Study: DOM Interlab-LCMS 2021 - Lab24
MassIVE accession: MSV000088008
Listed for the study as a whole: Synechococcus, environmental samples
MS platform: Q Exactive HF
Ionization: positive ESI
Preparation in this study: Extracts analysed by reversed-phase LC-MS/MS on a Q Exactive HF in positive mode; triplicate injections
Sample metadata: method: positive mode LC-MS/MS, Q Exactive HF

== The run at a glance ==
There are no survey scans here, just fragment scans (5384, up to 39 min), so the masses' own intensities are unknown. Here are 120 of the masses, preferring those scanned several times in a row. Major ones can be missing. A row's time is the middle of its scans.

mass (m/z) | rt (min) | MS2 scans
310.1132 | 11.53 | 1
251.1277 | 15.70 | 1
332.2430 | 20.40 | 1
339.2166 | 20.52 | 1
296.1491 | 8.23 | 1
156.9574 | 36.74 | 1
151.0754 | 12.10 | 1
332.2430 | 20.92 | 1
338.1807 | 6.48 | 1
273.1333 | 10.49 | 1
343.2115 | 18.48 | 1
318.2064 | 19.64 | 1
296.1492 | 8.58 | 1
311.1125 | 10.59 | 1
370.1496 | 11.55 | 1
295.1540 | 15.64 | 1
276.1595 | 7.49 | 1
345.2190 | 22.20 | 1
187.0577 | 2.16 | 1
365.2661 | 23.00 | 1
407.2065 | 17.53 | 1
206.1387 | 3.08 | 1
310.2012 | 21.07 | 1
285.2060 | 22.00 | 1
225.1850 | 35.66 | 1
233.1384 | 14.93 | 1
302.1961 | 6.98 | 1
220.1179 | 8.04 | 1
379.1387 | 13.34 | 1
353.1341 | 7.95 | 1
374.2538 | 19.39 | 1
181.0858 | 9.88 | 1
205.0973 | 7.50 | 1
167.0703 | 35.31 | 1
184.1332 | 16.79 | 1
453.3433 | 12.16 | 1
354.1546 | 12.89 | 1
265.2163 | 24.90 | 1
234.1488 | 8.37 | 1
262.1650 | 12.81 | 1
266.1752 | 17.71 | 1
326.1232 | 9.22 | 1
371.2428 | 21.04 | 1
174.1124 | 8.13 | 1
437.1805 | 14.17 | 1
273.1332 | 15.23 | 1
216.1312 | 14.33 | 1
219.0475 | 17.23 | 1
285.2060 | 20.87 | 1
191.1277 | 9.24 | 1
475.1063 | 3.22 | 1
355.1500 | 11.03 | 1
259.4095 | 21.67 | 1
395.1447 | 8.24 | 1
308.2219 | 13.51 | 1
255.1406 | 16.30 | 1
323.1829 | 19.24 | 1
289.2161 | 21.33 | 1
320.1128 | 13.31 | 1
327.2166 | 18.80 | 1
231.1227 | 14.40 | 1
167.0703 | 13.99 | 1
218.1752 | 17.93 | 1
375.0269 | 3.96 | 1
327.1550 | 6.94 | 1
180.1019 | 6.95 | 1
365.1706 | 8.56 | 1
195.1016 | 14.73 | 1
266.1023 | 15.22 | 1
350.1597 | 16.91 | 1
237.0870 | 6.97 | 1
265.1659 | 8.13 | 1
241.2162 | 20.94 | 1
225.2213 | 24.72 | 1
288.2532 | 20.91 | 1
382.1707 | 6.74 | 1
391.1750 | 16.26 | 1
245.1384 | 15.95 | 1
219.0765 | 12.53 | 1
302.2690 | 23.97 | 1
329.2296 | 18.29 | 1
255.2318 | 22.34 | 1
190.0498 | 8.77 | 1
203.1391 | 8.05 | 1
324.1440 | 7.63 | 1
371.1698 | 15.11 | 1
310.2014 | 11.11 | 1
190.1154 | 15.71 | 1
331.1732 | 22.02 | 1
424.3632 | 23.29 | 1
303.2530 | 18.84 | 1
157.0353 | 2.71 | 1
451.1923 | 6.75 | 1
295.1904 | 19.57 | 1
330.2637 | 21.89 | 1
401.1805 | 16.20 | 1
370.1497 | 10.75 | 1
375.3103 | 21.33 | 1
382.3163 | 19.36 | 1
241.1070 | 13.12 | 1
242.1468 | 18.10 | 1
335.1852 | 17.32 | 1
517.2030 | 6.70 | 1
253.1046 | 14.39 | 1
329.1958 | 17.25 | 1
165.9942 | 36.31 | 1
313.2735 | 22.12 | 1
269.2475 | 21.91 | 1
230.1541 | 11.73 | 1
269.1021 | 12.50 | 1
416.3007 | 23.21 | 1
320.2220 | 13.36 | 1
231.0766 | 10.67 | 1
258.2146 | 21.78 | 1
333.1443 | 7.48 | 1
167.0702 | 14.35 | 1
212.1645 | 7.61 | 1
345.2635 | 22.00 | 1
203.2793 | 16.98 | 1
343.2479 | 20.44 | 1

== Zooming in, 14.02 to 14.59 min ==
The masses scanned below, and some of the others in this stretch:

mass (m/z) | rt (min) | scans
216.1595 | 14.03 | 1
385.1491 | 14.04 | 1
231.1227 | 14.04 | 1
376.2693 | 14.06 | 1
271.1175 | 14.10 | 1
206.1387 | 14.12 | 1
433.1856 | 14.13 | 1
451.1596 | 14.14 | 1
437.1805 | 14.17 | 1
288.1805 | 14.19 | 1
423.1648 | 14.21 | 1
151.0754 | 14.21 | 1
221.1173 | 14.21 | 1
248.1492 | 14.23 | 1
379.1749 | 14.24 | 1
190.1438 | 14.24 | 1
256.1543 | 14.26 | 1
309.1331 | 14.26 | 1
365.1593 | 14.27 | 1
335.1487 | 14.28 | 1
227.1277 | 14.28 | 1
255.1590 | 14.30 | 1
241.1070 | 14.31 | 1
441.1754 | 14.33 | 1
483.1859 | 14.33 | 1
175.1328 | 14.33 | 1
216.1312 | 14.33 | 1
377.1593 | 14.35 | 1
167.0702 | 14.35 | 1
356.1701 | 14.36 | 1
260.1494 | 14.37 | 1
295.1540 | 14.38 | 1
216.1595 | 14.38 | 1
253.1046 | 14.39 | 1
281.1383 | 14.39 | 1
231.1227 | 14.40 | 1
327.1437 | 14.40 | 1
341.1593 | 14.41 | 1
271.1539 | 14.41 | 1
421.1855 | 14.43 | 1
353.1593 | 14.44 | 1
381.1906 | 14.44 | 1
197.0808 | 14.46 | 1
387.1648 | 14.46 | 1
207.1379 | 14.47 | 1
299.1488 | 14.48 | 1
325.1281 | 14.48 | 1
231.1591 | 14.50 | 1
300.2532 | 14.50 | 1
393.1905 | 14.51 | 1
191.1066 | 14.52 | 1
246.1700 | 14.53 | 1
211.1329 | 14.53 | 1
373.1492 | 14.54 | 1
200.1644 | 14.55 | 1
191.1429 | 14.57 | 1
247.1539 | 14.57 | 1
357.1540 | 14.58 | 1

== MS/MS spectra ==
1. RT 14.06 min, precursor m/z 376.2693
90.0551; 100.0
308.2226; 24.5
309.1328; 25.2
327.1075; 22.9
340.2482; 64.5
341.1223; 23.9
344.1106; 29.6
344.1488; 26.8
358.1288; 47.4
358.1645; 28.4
Likely formula C19H37NO6 ([M+H]+, ion C19H38NO6+).

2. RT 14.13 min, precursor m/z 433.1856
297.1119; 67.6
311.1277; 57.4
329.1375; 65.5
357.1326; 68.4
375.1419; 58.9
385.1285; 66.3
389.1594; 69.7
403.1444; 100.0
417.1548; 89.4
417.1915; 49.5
Best ion formula, uncertain: C23H29O8+.
Peaks:
- 297.1119 = C18H17O4+
- 311.1277 = C19H19O4+
- 357.1326 = C20H21O6+ loss of C3H8O2
- 385.1285 = C21H21O7+
- 389.1594 = C21H25O7+ loss of C2H4O
- 417.1548 = C22H25O8+ loss of CH4

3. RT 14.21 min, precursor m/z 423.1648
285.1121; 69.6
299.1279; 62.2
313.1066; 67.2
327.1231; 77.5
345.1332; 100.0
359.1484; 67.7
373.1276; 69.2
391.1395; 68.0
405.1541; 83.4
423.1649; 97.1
Likely formula C21H26O9 ([M+H]+, ion C21H27O9+).
Peaks:
- 285.1121 = C17H17O4+
- 299.1279 = C18H19O4+
- 313.1066 = C18H17O5+
- 327.1231 = C19H19O5+
- 345.1332 = C19H21O6+ loss of C2H6O3
- 359.1484 = C20H23O6+ loss of CH2O2 + H2O
- 373.1276 = C20H21O7+
- 391.1395 = C20H23O8+ loss of CH4O
- 405.1541 = C21H25O8+ loss of H2O
- 423.1649 = precursor

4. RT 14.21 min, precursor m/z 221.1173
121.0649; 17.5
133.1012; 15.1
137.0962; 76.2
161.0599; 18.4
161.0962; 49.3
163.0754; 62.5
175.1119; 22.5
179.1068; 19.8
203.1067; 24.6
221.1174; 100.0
Ion formula C13H17O3+; adduct and structure open.
Peaks:
- 121.0649 = C8H9O+
- 133.1012 = C10H13+ loss of C3H4O3
- 137.0962 = C9H13O+ loss of C4H4O2
- 161.0599 = C10H9O2+ loss of C3H8O
- 161.0962 = C11H13O+ loss of C2H4O2
- 163.0754 = C10H11O2+ loss of C3H6O
- 175.1119 = C12H15O+ loss of CH2O2
- 179.1068 = C11H15O2+ loss of C2H2O
- 203.1067 = C13H15O2+ loss of H2O
- 221.1174 = precursor

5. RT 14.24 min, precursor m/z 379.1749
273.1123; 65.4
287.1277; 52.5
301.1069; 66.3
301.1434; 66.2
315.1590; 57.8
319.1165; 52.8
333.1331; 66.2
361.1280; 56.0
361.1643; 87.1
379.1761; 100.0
Likely formula C20H26O7 ([M+H]+, ion C20H27O7+).
Peaks:
- 273.1123 = C16H17O4+
- 287.1277 = C17H19O4+ loss of C3H8O3
- 301.1069 = C17H17O5+
- 301.1434 = C18H21O4+ loss of C2H6O3
- 315.1590 = C19H23O4+ loss of CH2O2 + H2O
- 333.1331 = C18H21O6+ loss of C2H6O
- 361.1643 = C20H25O6+ loss of H2O
- 379.1761 = precursor

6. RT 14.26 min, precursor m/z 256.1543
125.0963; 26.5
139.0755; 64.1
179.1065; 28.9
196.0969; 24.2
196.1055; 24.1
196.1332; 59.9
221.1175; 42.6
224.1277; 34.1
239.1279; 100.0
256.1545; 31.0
Ion formula C13H22NO4+; adduct and structure open. Another ion of the same compound would help confirm this.
Peaks:
- 125.0963 = C8H13O+
- 139.0755 = C8H11O2+
- 179.1065 = C11H15O2+ loss of C2H7NO2
- 196.0969 = C10H14NO3+ loss of C3H8O
- 196.1332 = C11H18NO2+ loss of C2H4O2
- 221.1175 = C13H17O3+ loss of H2O + NH3
- 224.1277 = C12H18NO3+ loss of CH4O
- 239.1279 = C13H19O4+ loss of NH3
- 256.1545 = precursor

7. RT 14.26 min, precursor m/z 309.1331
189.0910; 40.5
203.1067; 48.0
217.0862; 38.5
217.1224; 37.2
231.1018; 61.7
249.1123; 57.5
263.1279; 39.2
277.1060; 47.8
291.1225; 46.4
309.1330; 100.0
Likely formula C16H20O6 ([M+H]+, ion C16H21O6+).
Peaks:
- 189.0910 = C12H13O2+
- 203.1067 = C13H15O2+
- 217.0862 = C13H13O3+ loss of C3H8O3
- 217.1224 = C14H17O2+ loss of C2H4O4
- 231.1018 = C14H15O3+ loss of C2H6O3
- 249.1123 = C14H17O4+ loss of C2H4O2
- 263.1279 = C15H19O4+ loss of CH2O2
- 291.1225 = C16H19O5+ loss of H2O
- 309.1330 = precursor

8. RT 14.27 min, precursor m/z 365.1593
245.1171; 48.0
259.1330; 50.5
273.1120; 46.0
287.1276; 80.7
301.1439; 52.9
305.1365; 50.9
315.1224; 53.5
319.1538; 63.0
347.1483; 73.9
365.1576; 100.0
Likely formula C19H24O7 ([M+H]+, ion C19H25O7+).
Peaks:
- 245.1171 = C15H17O3+
- 259.1330 = C16H19O3+
- 273.1120 = C16H17O4+ loss of C3H8O3
- 287.1276 = C17H19O4+ loss of C2H6O3
- 301.1439 = C18H21O4+ loss of CH2O2 + H2O
- 315.1224 = C18H19O5+
- 319.1538 = C18H23O5+ loss of CH2O2
- 347.1483 = C19H23O6+ loss of H2O
- 365.1576 = precursor

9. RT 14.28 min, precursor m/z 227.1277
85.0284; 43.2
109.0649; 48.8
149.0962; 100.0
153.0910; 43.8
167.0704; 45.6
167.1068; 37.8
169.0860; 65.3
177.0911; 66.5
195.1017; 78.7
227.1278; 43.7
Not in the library, but it fragments like Methyl jasmonate (CCC=CCC1C(=O)CCC1CC(=O)OC) offset by +1.9793 = +O -CH2. Formula C12H18O4, [M+H]+. The formula is firmer than the structure.
Peaks:
- 85.0284 = C4H5O2+
- 109.0649 = C7H9O+
- 149.0962 = C10H13O+ loss of C2H6O3
- 153.0910 = C9H13O2+ loss of C3H6O2
- 167.0704 = C9H11O3+ loss of C3H8O
- 167.1068 = C10H15O2+ loss of C2H4O2
- 169.0860 = C9H13O3+ loss of C3H6O
- 177.0911 = C11H13O2+
- 195.1017 = C11H15O3+ loss of CH4O
- 227.1278 = precursor

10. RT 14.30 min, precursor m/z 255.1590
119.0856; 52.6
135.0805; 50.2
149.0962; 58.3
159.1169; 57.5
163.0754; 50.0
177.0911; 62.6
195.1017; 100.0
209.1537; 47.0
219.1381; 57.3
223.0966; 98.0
Likely formula C14H22O4 ([M+H]+, ion C14H23O4+).
Peaks:
- 119.0856 = C9H11+
- 135.0805 = C9H11O+
- 149.0962 = C10H13O+
- 159.1169 = C12H15+
- 177.0911 = C11H13O2+
- 195.1017 = C11H15O3+ loss of C3H8O
- 209.1537 = C13H21O2+ loss of CH2O2
- 219.1381 = C14H19O2+ loss of 2 H2O

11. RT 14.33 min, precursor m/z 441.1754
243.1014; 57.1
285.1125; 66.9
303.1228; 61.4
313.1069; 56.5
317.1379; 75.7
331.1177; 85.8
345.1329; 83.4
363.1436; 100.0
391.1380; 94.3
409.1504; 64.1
Likely formula C21H28O10 ([M+H]+, ion C21H29O10+).
Peaks:
- 243.1014 = C15H15O3+
- 303.1228 = C17H19O5+
- 313.1069 = C18H17O5+
- 317.1379 = C18H21O5+
- 331.1177 = C18H19O6+
- 345.1329 = C19H21O6+
- 363.1436 = C19H23O7+ loss of C2H6O3
- 391.1380 = C20H23O8+
- 409.1504 = C20H25O9+ loss of CH4O

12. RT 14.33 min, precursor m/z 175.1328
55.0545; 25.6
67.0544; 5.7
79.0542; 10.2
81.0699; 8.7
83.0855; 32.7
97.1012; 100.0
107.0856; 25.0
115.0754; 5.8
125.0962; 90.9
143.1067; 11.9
Likely formula C9H18O3 ([M+H]+, ion C9H19O3+).
Possible structures for C9H18O3 [M+H]+ (probability):
- Methyl 8-hydroxyoctanoate, COC(=O)CCCCCCCO (0.36)
- CCCCCC(O)CC(=O)OC (0.03)
- other (0.61)
Peaks:
- 55.0545 = C4H7+
- 67.0544 = C5H7+
- 79.0542 = C6H7+
- 81.0699 = C6H9+
- 83.0855 = C6H11+ loss of C3H8O3
- 97.1012 = C7H13+ loss of C2H6O3
- 107.0856 = C8H11+
- 115.0754 = C6H11O2+ loss of C3H8O
- 125.0962 = C8H13O+
- 143.1067 = C8H15O2+ loss of CH4O

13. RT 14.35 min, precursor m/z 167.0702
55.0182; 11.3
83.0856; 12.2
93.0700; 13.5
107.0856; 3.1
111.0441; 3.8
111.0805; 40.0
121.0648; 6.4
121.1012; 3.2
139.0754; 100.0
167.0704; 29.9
Ion formula C9H11O3+; adduct and structure open.
Peaks:
- 55.0182 = C3H3O+
- 83.0856 = C6H11+ loss of C3O3
- 93.0700 = C7H9+ loss of C2H2O3
- 111.0805 = C7H11O+ loss of C2O2
- 121.0648 = C8H9O+ loss of CH2O2
- 139.0754 = C8H11O2+ loss of CO
- 167.0704 = precursor

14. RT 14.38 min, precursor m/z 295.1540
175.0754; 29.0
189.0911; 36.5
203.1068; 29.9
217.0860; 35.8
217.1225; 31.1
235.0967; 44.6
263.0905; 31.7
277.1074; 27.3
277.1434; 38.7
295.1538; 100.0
Ion formula C16H23O5+; adduct and structure open.
Peaks:
- 175.0754 = C11H11O2+
- 189.0911 = C12H13O2+
- 203.1068 = C13H15O2+ loss of C3H8O3
- 217.0860 = C13H13O3+
- 217.1225 = C14H17O2+ loss of C2H6O3
- 235.0967 = C13H15O4+ loss of C3H8O
- 277.1434 = C16H21O4+ loss of H2O
- 295.1538 = precursor

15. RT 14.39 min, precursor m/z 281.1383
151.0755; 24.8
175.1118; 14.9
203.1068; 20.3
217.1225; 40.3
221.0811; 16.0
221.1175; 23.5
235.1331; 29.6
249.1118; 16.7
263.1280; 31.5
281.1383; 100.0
Ion formula C15H21O5+; adduct and structure open.
Peaks:
- 151.0755 = C9H11O2+
- 175.1118 = C12H15O+
- 203.1068 = C13H15O2+ loss of C2H6O3
- 217.1225 = C14H17O2+ loss of CH2O2 + H2O
- 221.0811 = C12H13O4+ loss of C3H8O
- 221.1175 = C13H17O3+ loss of C2H4O2
- 235.1331 = C14H19O3+ loss of CH2O2
- 249.1118 = C14H17O4+ loss of CH4O
- 263.1280 = C15H19O4+ loss of H2O
- 281.1383 = precursor

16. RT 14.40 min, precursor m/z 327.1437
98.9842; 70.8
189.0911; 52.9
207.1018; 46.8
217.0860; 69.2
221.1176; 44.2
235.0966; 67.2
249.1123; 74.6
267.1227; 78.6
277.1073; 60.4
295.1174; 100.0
Likely formula C16H22O7 ([M+H]+, ion C16H23O7+).
Peaks:
- 189.0911 = C12H13O2+
- 207.1018 = C12H15O3+
- 217.0860 = C13H13O3+
- 221.1176 = C13H17O3+
- 235.0966 = C13H15O4+ loss of C3H8O3
- 249.1123 = C14H17O4+ loss of C2H6O3
- 267.1227 = C14H19O5+ loss of C2H4O2
- 277.1073 = C15H17O5+
- 295.1174 = C15H19O6+ loss of CH4O

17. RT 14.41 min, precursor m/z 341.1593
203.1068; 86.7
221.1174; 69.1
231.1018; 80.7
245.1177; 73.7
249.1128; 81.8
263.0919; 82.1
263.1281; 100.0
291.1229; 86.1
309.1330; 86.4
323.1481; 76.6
Likely formula C17H24O7 ([M+H]+, ion C17H25O7+).
Peaks:
- 203.1068 = C13H15O2+
- 221.1174 = C13H17O3+
- 231.1018 = C14H15O3+
- 245.1177 = C15H17O3+
- 249.1128 = C14H17O4+ loss of C3H8O3
- 263.0919 = C14H15O5+
- 263.1281 = C15H19O4+ loss of C2H6O3
- 291.1229 = C16H19O5+
- 309.1330 = C16H21O6+ loss of CH4O

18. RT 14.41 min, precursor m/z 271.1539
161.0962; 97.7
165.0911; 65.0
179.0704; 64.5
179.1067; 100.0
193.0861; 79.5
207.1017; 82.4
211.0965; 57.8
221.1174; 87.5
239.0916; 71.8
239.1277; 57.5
Likely formula C14H22O5 ([M+H]+, ion C14H23O5+).
Peaks:
- 161.0962 = C11H13O+
- 165.0911 = C10H13O2+
- 179.1067 = C11H15O2+ loss of C3H8O3
- 193.0861 = C11H13O3+
- 207.1017 = C12H15O3+
- 211.0965 = C11H15O4+ loss of C3H8O
- 221.1174 = C13H17O3+
- 239.1277 = C13H19O4+ loss of CH4O

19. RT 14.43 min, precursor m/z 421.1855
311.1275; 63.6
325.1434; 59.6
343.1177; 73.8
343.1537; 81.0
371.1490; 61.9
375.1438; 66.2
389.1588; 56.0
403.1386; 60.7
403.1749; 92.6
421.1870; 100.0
Likely formula C22H28O8 ([M+H]+, ion C22H29O8+).
Peaks:
- 311.1275 = C19H19O4+
- 325.1434 = C20H21O4+
- 343.1177 = C19H19O6+
- 343.1537 = C20H23O5+ loss of C2H6O3
- 371.1490 = C21H23O6+
- 375.1438 = C20H23O7+ loss of C2H6O
- 389.1588 = C21H25O7+ loss of CH4O
- 403.1749 = C22H27O7+ loss of H2O
- 421.1870 = precursor

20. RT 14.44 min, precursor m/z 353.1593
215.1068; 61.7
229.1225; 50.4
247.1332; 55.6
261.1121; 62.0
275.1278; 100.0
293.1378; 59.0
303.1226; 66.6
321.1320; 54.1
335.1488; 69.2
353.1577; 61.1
Likely formula C18H24O7 ([M+H]+, ion C18H25O7+).
Peaks:
- 215.1068 = C14H15O2+
- 229.1225 = C15H17O2+
- 247.1332 = C15H19O3+
- 261.1121 = C15H17O4+ loss of C3H8O3
- 275.1278 = C16H19O4+ loss of C2H6O3
- 293.1378 = C16H21O5+ loss of C2H4O2
- 303.1226 = C17H19O5+
- 335.1488 = C18H23O6+ loss of H2O
- 353.1577 = precursor

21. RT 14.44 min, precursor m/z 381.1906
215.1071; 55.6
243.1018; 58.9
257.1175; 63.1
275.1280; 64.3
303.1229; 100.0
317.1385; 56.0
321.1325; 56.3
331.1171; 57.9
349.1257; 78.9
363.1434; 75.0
Likely formula C20H28O7 ([M+H]+, ion C20H29O7+).
Peaks:
- 215.1071 = C14H15O2+
- 275.1280 = C16H19O4+
- 303.1229 = C17H19O5+
- 317.1385 = C18H21O5+

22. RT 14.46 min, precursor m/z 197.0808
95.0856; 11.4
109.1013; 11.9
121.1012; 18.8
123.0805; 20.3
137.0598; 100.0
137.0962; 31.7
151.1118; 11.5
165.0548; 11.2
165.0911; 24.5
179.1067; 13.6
Ion formula C10H13O4+; adduct and structure open.
Peaks:
- 95.0856 = C7H11+
- 109.1013 = C8H13+ loss of C2O4
- 123.0805 = C8H11O+ loss of C2H2O3
- 137.0598 = C8H9O2+ loss of C2H4O2
- 165.0548 = C9H9O3+ loss of CH4O

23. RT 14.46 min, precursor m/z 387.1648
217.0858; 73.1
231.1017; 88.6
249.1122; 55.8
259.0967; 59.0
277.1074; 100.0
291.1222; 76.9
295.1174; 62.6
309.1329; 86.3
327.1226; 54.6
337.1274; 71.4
Likely formula C18H26O9 ([M+H]+, ion C18H27O9+).
Peaks:
- 249.1122 = C14H17O4+
- 259.0967 = C15H15O4+
- 277.1074 = C15H17O5+
- 291.1222 = C16H19O5+
- 295.1174 = C15H19O6+ loss of C3H8O3
- 309.1329 = C16H21O6+ loss of C2H6O3

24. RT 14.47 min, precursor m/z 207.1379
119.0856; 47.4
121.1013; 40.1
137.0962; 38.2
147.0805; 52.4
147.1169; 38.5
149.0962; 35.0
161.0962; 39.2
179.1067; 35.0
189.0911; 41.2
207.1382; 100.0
Ion formula C13H19O2+; adduct and structure open.
Peaks:
- 119.0856 = C9H11+ loss of C4H8O2
- 121.1013 = C9H13+ loss of C4H6O2
- 137.0962 = C9H13O+ loss of C4H6O
- 147.0805 = C10H11O+ loss of C3H8O
- 147.1169 = C11H15+ loss of C2H4O2
- 149.0962 = C10H13O+ loss of C3H6O
- 161.0962 = C11H13O+ loss of C2H6O
- 179.1067 = C11H15O2+ loss of C2H4
- 207.1382 = precursor

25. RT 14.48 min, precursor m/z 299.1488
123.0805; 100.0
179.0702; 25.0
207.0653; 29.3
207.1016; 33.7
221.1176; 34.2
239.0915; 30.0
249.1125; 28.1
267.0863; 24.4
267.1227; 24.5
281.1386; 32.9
Likely formula C15H22O6 ([M+H]+, ion C15H23O6+).
Peaks:
- 123.0805 = C8H11O+
- 179.0702 = C10H11O3+
- 207.1016 = C12H15O3+ loss of C3H8O3
- 221.1176 = C13H17O3+ loss of C2H6O3
- 239.0915 = C12H15O5+ loss of C3H8O
- 249.1125 = C14H17O4+
- 267.1227 = C14H19O5+ loss of CH4O
- 281.1386 = C15H21O5+ loss of H2O

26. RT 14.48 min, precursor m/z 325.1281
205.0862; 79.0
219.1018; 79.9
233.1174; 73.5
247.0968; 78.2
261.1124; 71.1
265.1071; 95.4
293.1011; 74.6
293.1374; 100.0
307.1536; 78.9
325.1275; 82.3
Likely formula C16H20O7 ([M+H]+, ion C16H21O7+).
Peaks:
- 205.0862 = C12H13O3+
- 219.1018 = C13H15O3+
- 233.1174 = C14H17O3+ loss of C2H4O4
- 247.0968 = C14H15O4+ loss of C2H6O3
- 261.1124 = C15H17O4+ loss of CH2O2 + H2O
- 265.1071 = C14H17O5+ loss of C2H4O2
- 325.1275 = precursor

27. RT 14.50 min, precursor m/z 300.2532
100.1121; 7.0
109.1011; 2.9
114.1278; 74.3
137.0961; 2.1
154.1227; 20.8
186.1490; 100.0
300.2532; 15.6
Best ion formula, uncertain: C17H34NO3+.
Peaks:
- 100.1121 = C6H14N+
- 114.1278 = C7H16N+
- 154.1227 = C9H16NO+
- 186.1490 = C10H20NO2+
- 300.2532 = precursor

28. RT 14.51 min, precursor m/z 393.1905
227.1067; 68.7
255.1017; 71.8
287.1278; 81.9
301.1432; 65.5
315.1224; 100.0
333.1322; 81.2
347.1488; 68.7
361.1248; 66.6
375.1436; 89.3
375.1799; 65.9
Ion formula C21H29O7+; adduct and structure open.
Peaks:
- 227.1067 = C15H15O2+
- 287.1278 = C17H19O4+
- 301.1432 = C18H21O4+ loss of C3H8O3
- 315.1224 = C18H19O5+
- 347.1488 = C19H23O6+ loss of C2H6O
- 375.1799 = C21H27O6+ loss of H2O

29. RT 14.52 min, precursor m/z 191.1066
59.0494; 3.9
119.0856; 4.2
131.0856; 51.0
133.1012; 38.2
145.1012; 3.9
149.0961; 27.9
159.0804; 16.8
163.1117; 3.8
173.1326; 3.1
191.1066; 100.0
Ion formula C12H15O2+; adduct and structure open.
Peaks:
- 59.0494 = C3H7O+
- 119.0856 = C9H11+ loss of C3H4O2
- 131.0856 = C10H11+ loss of C2H4O2
- 133.1012 = C10H13+ loss of C2H2O2
- 145.1012 = C11H13+ loss of CH2O2
- 149.0961 = C10H13O+ loss of C2H2O
- 159.0804 = C11H11O+ loss of CH4O
- 163.1117 = C11H15O+ loss of CO
- 191.1066 = precursor

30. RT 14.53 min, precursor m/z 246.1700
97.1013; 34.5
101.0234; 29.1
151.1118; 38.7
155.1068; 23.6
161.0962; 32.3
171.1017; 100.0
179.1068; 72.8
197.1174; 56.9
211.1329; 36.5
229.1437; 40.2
Ion formula C12H24NO4+; adduct and structure open.
Peaks:
- 97.1013 = C7H13+
- 101.0234 = C4H5O3+
- 151.1118 = C10H15O+
- 155.1068 = C9H15O2+ loss of C3H9NO2
- 161.0962 = C11H13O+
- 171.1017 = C9H15O3+ loss of C3H9NO
- 179.1068 = C11H15O2+
- 197.1174 = C11H17O3+
- 211.1329 = C12H19O3+ loss of H2O + NH3
- 229.1437 = C12H21O4+ loss of NH3

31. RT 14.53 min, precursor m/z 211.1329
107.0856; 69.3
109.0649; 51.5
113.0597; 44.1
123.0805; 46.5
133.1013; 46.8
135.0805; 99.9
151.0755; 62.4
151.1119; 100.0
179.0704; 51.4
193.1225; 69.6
Ion formula C12H19O3+; adduct and structure open.
Peaks:
- 107.0856 = C8H11+
- 109.0649 = C7H9O+
- 113.0597 = C6H9O2+ loss of C6H10O
- 123.0805 = C8H11O+ loss of C4H8O2
- 133.1013 = C10H13+ loss of C2H6O3
- 135.0805 = C9H11O+ loss of C3H8O2
- 151.0755 = C9H11O2+ loss of C3H8O
- 151.1119 = C10H15O+ loss of C2H4O2
- 193.1225 = C12H17O2+ loss of H2O

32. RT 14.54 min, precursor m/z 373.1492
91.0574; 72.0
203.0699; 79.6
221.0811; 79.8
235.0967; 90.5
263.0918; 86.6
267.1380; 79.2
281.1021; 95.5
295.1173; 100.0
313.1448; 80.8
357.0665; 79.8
Likely formula C17H24O9 ([M+H]+, ion C17H25O9+).
Peaks:
- 203.0699 = C12H11O3+
- 221.0811 = C12H13O4+
- 235.0967 = C13H15O4+
- 263.0918 = C14H15O5+
- 281.1021 = C14H17O6+ loss of C3H8O3
- 295.1173 = C15H19O6+ loss of C2H6O3

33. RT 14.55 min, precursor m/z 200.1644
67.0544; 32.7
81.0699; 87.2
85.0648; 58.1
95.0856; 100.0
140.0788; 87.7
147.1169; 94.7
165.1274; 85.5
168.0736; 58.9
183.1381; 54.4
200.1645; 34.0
Ion formula C11H22NO2+; adduct and structure open.
Peaks:
- 67.0544 = C5H7+
- 81.0699 = C6H9+
- 85.0648 = C5H9O+
- 95.0856 = C7H11+
- 147.1169 = C11H15+ loss of 2 H2O + NH3
- 165.1274 = C11H17O+ loss of H2O + NH3
- 183.1381 = C11H19O2+ loss of NH3
- 200.1645 = precursor

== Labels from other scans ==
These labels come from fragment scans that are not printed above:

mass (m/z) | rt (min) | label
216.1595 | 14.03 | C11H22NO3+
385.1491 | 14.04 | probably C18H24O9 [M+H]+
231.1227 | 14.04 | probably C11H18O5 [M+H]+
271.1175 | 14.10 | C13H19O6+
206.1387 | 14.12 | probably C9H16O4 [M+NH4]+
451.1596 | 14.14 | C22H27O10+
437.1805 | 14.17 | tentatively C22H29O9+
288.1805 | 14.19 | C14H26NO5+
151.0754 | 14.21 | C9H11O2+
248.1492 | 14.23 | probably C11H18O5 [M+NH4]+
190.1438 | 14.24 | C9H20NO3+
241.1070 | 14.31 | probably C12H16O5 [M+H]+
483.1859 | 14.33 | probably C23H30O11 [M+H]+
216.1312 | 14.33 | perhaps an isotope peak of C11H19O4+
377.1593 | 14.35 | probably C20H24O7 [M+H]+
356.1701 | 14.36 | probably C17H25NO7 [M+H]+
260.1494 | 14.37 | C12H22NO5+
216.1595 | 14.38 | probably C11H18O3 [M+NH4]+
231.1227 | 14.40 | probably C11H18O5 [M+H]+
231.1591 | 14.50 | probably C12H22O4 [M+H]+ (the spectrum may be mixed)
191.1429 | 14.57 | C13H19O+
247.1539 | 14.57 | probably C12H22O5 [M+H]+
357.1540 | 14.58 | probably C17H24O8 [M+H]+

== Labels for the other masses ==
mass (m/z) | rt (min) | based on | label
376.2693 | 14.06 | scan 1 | probably C19H37NO6 [M+H]+
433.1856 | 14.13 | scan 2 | tentatively C23H29O8+
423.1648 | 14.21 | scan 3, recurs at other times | probably C21H26O9 [M+H]+ (perhaps background, or a peak's tail)
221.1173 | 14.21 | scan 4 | C13H17O3+
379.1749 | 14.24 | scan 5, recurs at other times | probably C20H26O7 [M+H]+ (perhaps background, or a peak's tail)
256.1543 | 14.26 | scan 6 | probably C13H22NO4+
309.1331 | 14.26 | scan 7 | probably C16H20O6 [M+H]+
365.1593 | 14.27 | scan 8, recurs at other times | probably C19H24O7 [M+H]+ (perhaps background, or a peak's tail)
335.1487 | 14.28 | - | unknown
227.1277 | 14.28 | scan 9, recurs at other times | probably C12H18O4 [M+H]+ (perhaps background, or a peak's tail)
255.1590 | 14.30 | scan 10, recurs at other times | probably C14H22O4 [M+H]+ (perhaps background, or a peak's tail)
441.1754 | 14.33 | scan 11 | probably C21H28O10 [M+H]+
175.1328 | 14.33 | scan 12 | probably C9H18O3 [M+H]+
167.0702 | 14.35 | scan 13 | C9H11O3+
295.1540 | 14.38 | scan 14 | C16H23O5+
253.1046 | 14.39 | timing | probably [M+Na]+ of the molecule that gives 231.1227 (C11H18O5)
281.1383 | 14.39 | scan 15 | C15H21O5+
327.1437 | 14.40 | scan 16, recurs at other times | probably C16H22O7 [M+H]+ (perhaps background, or a peak's tail)
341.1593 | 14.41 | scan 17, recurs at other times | probably C17H24O7 [M+H]+ (perhaps background, or a peak's tail)
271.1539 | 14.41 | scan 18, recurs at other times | probably C14H22O5 [M+H]+ (perhaps background, or a peak's tail)
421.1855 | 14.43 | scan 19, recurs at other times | probably C22H28O8 [M+H]+ (perhaps background, or a peak's tail)
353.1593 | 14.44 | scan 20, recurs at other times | probably C18H24O7 [M+H]+ (perhaps background, or a peak's tail)
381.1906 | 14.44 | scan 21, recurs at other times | probably C20H28O7 [M+H]+ (perhaps background, or a peak's tail)
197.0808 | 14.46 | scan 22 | C10H13O4+
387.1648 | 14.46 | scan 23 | probably C18H26O9 [M+H]+
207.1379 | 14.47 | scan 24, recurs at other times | C13H19O2+ (perhaps background, or a peak's tail)
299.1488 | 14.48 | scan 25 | probably C15H22O6 [M+H]+
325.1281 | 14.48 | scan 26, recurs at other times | probably C16H20O7 [M+H]+ (perhaps background, or a peak's tail)
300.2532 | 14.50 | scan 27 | tentatively C17H34NO3+
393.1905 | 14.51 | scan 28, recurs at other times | C21H29O7+ (perhaps background, or a peak's tail)
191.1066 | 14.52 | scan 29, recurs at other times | C12H15O2+ (perhaps background, or a peak's tail)
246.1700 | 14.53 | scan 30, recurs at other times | C12H24NO4+ (perhaps background, or a peak's tail)
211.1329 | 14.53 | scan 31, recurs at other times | C12H19O3+ (perhaps background, or a peak's tail)
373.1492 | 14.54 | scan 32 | probably C17H24O9 [M+H]+
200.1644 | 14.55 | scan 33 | C11H22NO2+

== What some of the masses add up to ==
- At 14.40 min, 2 masses probably come from one molecule, C11H18O5: 231.1227 [M+H]+ and 253.1046 [M+Na]+.